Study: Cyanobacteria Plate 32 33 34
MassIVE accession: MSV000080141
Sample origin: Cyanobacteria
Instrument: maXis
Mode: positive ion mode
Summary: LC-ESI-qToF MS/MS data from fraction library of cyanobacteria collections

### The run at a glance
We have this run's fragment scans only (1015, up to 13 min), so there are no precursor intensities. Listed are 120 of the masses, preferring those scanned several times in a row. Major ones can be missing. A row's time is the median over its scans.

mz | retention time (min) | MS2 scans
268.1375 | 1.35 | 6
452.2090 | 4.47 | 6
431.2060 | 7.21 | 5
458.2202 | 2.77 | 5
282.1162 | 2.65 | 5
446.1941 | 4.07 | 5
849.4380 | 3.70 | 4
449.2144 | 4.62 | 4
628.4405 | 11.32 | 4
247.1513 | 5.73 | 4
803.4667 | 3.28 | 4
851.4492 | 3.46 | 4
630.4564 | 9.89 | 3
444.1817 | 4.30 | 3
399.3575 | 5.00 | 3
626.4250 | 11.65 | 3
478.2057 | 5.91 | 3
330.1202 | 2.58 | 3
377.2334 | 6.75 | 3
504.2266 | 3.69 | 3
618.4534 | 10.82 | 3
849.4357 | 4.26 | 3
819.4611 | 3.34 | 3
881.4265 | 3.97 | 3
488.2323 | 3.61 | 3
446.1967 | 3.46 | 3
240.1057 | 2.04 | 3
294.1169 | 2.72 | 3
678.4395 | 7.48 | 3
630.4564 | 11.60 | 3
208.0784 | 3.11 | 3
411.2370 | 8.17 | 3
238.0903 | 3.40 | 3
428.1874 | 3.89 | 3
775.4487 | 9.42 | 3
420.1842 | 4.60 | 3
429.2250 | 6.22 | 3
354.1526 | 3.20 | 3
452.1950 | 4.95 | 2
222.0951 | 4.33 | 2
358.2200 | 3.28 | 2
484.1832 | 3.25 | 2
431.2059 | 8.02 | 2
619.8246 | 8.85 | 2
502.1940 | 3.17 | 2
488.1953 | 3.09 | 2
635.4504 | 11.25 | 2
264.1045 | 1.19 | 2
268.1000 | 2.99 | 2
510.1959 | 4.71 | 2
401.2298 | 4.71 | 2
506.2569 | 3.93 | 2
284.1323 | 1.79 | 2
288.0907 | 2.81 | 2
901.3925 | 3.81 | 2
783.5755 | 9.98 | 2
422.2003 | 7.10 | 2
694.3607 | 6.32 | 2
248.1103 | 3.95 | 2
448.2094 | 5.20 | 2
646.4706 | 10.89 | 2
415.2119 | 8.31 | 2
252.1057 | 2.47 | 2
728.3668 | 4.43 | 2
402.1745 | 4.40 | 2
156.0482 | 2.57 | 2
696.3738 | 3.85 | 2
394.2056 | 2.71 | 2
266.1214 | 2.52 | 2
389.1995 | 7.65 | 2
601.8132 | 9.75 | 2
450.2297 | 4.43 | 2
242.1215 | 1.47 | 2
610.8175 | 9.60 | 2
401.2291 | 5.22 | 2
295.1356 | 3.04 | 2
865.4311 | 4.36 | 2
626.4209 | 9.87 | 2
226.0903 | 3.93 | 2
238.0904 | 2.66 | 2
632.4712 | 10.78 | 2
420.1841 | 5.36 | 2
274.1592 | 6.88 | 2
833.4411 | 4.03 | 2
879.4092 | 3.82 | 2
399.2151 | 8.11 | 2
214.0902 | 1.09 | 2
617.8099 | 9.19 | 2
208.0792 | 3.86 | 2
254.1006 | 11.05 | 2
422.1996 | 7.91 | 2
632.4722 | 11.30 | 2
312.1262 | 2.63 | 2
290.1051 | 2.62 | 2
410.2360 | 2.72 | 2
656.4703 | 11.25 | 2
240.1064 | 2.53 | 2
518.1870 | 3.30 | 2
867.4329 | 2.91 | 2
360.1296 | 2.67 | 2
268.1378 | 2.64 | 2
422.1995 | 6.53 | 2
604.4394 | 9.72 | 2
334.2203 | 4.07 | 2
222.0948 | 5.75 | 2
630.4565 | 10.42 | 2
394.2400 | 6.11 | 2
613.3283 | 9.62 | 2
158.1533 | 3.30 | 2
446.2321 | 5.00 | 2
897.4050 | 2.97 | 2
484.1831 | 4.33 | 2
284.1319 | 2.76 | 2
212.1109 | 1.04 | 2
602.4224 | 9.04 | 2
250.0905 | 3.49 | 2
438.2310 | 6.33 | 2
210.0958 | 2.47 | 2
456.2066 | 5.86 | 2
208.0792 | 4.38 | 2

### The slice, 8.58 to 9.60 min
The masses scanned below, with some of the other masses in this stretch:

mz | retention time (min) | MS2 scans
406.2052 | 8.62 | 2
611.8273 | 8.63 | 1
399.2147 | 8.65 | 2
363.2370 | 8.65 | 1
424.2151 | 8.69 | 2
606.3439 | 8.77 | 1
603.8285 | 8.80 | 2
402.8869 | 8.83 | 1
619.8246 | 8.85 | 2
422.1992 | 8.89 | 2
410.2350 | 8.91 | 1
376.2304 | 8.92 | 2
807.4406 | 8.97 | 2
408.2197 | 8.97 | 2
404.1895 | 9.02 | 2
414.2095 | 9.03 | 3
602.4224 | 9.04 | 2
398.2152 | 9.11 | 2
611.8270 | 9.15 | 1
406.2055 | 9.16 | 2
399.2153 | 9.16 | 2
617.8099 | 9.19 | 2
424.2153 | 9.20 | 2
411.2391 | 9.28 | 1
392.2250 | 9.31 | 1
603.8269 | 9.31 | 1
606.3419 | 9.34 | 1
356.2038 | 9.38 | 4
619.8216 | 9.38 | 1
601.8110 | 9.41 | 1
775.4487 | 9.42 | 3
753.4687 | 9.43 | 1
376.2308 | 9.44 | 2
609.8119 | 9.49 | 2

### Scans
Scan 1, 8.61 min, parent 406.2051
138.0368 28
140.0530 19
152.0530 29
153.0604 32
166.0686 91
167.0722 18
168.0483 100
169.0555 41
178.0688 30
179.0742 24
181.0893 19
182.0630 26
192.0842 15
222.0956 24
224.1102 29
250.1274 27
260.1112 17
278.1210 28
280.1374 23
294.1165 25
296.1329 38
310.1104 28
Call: Likely formula C22H31NO4S ([M+H]+, ion C22H32NO4S+). (p = 0.75)

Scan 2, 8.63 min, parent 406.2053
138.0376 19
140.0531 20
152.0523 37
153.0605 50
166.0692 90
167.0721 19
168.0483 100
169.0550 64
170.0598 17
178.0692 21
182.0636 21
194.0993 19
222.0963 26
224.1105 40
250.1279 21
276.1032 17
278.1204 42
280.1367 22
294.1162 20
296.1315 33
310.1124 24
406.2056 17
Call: Likely formula C22H31NO4S ([M+H]+, ion C22H32NO4S+). (p = 0.75)

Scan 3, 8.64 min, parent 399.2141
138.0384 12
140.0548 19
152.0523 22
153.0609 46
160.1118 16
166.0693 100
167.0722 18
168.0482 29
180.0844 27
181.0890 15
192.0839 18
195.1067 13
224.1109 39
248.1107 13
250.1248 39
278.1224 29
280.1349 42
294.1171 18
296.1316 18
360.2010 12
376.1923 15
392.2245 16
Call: Tentative composition C20H35N2O2S2+. (p = 0.56)

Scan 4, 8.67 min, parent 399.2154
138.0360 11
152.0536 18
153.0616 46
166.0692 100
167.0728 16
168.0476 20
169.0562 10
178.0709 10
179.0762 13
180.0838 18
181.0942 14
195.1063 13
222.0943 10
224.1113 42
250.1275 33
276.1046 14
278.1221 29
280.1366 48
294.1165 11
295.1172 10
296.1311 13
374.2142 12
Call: Tentative composition C20H35N2O2S2+. (p = 0.56)

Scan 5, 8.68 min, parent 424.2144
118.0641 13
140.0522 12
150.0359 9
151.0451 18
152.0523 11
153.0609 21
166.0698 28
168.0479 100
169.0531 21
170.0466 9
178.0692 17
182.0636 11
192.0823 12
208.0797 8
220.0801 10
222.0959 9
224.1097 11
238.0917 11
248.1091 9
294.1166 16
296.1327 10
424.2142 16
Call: Tentative composition C22H34NO5S+. This ion alone may not settle the call. (p = 0.53)

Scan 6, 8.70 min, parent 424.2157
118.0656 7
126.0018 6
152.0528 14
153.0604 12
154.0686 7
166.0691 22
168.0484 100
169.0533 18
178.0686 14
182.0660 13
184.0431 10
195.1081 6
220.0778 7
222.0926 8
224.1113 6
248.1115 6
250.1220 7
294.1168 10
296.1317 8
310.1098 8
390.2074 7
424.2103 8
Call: Ranked ion formulas (unconfirmed): C22H34NO5S+, score 0.54. Top candidate: [M+H]+ of C22H33NO5S. Small ions: 118.0656 C8H8N+.

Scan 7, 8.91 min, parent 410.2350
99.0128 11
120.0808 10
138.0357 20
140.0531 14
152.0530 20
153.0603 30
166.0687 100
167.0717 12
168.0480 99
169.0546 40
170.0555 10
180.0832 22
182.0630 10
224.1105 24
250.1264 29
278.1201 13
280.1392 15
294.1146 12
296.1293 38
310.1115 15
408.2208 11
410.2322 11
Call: Ranked ion formulas (unconfirmed): C22H36NO4S+, score 0.54. Small ions: 120.0808 C8H10N+.

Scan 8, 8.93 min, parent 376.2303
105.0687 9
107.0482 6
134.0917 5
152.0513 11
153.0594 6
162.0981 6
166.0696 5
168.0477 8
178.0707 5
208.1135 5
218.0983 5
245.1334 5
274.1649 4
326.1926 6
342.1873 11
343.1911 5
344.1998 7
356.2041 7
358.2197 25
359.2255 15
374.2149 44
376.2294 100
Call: Mass differences fit H2O to 358.2197.

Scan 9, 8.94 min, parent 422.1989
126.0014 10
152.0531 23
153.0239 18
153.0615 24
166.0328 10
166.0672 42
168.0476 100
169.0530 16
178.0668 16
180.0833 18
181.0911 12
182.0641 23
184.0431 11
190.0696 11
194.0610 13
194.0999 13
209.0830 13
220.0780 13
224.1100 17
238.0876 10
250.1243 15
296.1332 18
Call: Ranked ion formulas (unconfirmed): C22H32NO5S+, score 0.38.

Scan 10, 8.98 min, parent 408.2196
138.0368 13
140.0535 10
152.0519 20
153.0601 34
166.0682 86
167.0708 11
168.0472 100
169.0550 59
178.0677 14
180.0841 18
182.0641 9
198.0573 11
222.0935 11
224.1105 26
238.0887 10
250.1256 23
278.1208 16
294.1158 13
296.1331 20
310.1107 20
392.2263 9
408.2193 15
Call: Ranked ion formulas (unconfirmed): C22H34NO4S+, score 0.76. Top candidate: [M+H]+ of C22H33NO4S.

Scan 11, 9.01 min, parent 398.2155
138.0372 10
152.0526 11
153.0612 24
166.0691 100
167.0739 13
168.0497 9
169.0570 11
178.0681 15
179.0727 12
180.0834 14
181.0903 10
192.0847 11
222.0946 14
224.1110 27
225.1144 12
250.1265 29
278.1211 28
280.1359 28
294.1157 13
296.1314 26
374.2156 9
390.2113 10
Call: Ranked ion formulas (unconfirmed): C24H32NO2S+, score 0.23.

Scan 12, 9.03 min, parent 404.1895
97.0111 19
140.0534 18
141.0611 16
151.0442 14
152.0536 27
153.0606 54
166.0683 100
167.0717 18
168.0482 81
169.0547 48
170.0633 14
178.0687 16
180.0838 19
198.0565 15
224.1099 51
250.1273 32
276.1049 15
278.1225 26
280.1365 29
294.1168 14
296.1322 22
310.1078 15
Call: No confident match or formula.

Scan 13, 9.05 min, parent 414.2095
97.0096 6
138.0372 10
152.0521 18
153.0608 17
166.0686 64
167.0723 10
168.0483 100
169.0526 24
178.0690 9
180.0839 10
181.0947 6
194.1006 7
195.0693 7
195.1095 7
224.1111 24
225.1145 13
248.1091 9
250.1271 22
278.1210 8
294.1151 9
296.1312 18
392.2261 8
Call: Ranked ion formulas (unconfirmed): C24H32NO3S+, score 0.49.

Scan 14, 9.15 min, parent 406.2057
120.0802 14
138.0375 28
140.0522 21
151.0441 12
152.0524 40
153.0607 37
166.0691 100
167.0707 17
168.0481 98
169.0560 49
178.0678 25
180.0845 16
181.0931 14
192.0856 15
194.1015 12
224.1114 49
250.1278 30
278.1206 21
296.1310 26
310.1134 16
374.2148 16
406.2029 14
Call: Likely formula C22H31NO4S ([M+H]+, ion C22H32NO4S+). (p = 0.75)

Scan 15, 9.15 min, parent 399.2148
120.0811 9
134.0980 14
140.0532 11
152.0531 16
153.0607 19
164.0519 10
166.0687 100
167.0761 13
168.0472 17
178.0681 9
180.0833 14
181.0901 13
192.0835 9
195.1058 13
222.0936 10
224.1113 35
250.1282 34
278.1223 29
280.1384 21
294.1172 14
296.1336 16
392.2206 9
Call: Tentative composition C20H35N2O2S2+. (p = 0.56)

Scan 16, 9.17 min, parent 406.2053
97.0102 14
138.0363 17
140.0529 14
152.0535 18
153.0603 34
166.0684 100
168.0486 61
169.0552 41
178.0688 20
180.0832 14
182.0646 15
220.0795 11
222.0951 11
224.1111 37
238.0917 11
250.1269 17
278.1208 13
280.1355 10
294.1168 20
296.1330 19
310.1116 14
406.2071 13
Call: Likely formula C22H31NO4S ([M+H]+, ion C22H32NO4S+). (p = 0.75)

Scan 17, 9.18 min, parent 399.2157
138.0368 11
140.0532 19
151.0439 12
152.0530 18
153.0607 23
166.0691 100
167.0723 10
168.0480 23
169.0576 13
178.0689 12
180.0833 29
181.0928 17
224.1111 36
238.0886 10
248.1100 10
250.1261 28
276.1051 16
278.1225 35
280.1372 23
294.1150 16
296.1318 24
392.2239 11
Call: Tentative composition C20H35N2O2S2+. (p = 0.56)

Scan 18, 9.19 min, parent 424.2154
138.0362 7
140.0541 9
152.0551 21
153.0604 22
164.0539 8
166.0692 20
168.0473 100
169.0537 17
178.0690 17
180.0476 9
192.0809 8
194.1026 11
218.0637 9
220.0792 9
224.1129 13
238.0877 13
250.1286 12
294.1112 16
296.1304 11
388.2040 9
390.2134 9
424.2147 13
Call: Tentative composition C22H34NO5S+. This ion alone may not settle the call. (p = 0.65)

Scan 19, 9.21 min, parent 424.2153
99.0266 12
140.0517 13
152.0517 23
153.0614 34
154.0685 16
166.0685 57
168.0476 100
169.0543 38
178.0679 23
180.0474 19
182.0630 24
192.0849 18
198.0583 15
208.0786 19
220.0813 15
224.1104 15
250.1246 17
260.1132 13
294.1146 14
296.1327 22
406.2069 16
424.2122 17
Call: Tentative composition C22H34NO5S+. This ion alone may not settle the call. (p = 0.65)

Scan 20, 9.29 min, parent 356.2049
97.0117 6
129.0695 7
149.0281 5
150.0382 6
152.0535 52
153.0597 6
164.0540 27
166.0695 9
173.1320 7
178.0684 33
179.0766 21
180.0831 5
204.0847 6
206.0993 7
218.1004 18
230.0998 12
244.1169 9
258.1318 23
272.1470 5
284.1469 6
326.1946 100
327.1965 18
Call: Tentative composition C22H30NOS+. Possibly formed in the source. (p = 0.55)

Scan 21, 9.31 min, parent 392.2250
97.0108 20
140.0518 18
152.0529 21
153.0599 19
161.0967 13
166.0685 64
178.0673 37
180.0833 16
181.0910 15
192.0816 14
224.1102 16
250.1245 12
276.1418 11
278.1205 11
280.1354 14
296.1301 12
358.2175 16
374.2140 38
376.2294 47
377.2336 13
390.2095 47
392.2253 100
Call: Tentative composition C22H34NO3S+. (p = 0.77)

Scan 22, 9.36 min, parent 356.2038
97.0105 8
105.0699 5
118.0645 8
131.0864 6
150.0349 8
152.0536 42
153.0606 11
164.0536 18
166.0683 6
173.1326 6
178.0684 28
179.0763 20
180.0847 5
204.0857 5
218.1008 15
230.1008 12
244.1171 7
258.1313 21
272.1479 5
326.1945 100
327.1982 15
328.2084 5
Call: Tentative composition C22H30NOS+. Possibly formed in the source. (p = 0.50)

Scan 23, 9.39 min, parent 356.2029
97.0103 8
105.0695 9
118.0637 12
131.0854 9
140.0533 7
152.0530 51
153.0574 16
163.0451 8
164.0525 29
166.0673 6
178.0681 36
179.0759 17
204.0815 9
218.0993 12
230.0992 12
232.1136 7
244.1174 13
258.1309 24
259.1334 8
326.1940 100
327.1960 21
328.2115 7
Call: Small ions: 131.0854 C10H11+, 105.0695 C8H9+.

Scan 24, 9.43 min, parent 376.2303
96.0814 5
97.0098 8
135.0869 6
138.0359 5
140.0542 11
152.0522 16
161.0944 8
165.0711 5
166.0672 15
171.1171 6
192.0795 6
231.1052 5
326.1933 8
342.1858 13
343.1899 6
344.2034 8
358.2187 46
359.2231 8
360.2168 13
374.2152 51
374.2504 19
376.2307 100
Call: Mass differences fit H2O to 358.2187, CH4O to 344.2034. Small ions: 171.1171 C13H15+, 96.0814 C6H10N+.

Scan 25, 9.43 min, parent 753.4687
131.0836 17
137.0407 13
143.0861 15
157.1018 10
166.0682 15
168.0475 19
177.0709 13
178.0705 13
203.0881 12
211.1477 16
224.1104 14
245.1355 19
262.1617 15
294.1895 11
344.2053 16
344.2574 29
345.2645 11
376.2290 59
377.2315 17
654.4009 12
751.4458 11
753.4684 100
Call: Small ions: 157.1018 C12H13+, 143.0861 C11H11+.

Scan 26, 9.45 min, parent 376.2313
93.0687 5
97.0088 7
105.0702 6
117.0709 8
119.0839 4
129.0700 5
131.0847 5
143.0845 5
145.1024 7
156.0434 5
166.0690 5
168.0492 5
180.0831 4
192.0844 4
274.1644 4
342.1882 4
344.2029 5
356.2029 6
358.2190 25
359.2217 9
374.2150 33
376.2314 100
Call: Mass differences fit H2O to 358.2190, CH4O to 344.2029. Small ions: 129.0700 C10H9+, 117.0709 C9H9+, 105.0702 C8H9+.

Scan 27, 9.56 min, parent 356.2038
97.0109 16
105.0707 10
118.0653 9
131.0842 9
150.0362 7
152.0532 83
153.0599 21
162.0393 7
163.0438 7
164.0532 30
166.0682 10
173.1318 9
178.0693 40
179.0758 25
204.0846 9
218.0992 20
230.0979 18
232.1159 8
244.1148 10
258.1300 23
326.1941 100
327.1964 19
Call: Ranked ion formulas (unconfirmed): C22H30NOS+, score 0.75. Top candidate: [M+H]+ of C22H29NOS. Mass differences fit CH2O to 326.1941. Small ions: 173.1318 C13H17+, 118.0653 C8H8N+, 105.0707 C8H9+.

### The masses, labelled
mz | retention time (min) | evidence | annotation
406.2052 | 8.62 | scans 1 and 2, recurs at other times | probably C22H31NO4S [M+H]+ (perhaps background, or a peak's tail)
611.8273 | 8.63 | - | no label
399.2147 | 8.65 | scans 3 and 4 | tentatively C20H35N2O2S2+
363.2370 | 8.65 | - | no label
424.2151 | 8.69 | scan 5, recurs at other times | tentatively C22H34NO5S+ (perhaps background, or a peak's tail)
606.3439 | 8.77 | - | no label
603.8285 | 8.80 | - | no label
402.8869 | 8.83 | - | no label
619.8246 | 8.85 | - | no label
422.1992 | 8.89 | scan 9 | no label
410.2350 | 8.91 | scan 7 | no label
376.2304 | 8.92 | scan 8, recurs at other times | no label (perhaps background, or a peak's tail)
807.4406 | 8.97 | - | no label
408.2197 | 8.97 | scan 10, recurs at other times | no label (perhaps background, or a peak's tail)
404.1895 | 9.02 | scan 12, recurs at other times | no label (perhaps background, or a peak's tail)
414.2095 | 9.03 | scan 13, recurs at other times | no label (perhaps background, or a peak's tail)
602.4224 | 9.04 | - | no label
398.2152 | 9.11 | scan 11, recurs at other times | no label (perhaps background, or a peak's tail)
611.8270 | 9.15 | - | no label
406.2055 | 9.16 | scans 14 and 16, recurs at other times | probably C22H31NO4S [M+H]+ (perhaps background, or a peak's tail)
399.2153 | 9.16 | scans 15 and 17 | tentatively C20H35N2O2S2+
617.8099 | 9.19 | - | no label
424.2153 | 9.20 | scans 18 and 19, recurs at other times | tentatively C22H34NO5S+ (perhaps background, or a peak's tail)
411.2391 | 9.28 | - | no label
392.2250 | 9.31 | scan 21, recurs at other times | tentatively C22H34NO3S+ (perhaps background, or a peak's tail)
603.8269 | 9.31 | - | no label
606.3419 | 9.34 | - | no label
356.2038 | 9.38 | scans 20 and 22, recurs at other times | tentatively C22H30NOS+ (perhaps background, or a peak's tail)
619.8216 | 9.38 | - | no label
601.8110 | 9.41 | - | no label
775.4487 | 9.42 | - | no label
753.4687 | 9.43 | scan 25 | no label
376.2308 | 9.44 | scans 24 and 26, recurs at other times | no label (perhaps background, or a peak's tail)
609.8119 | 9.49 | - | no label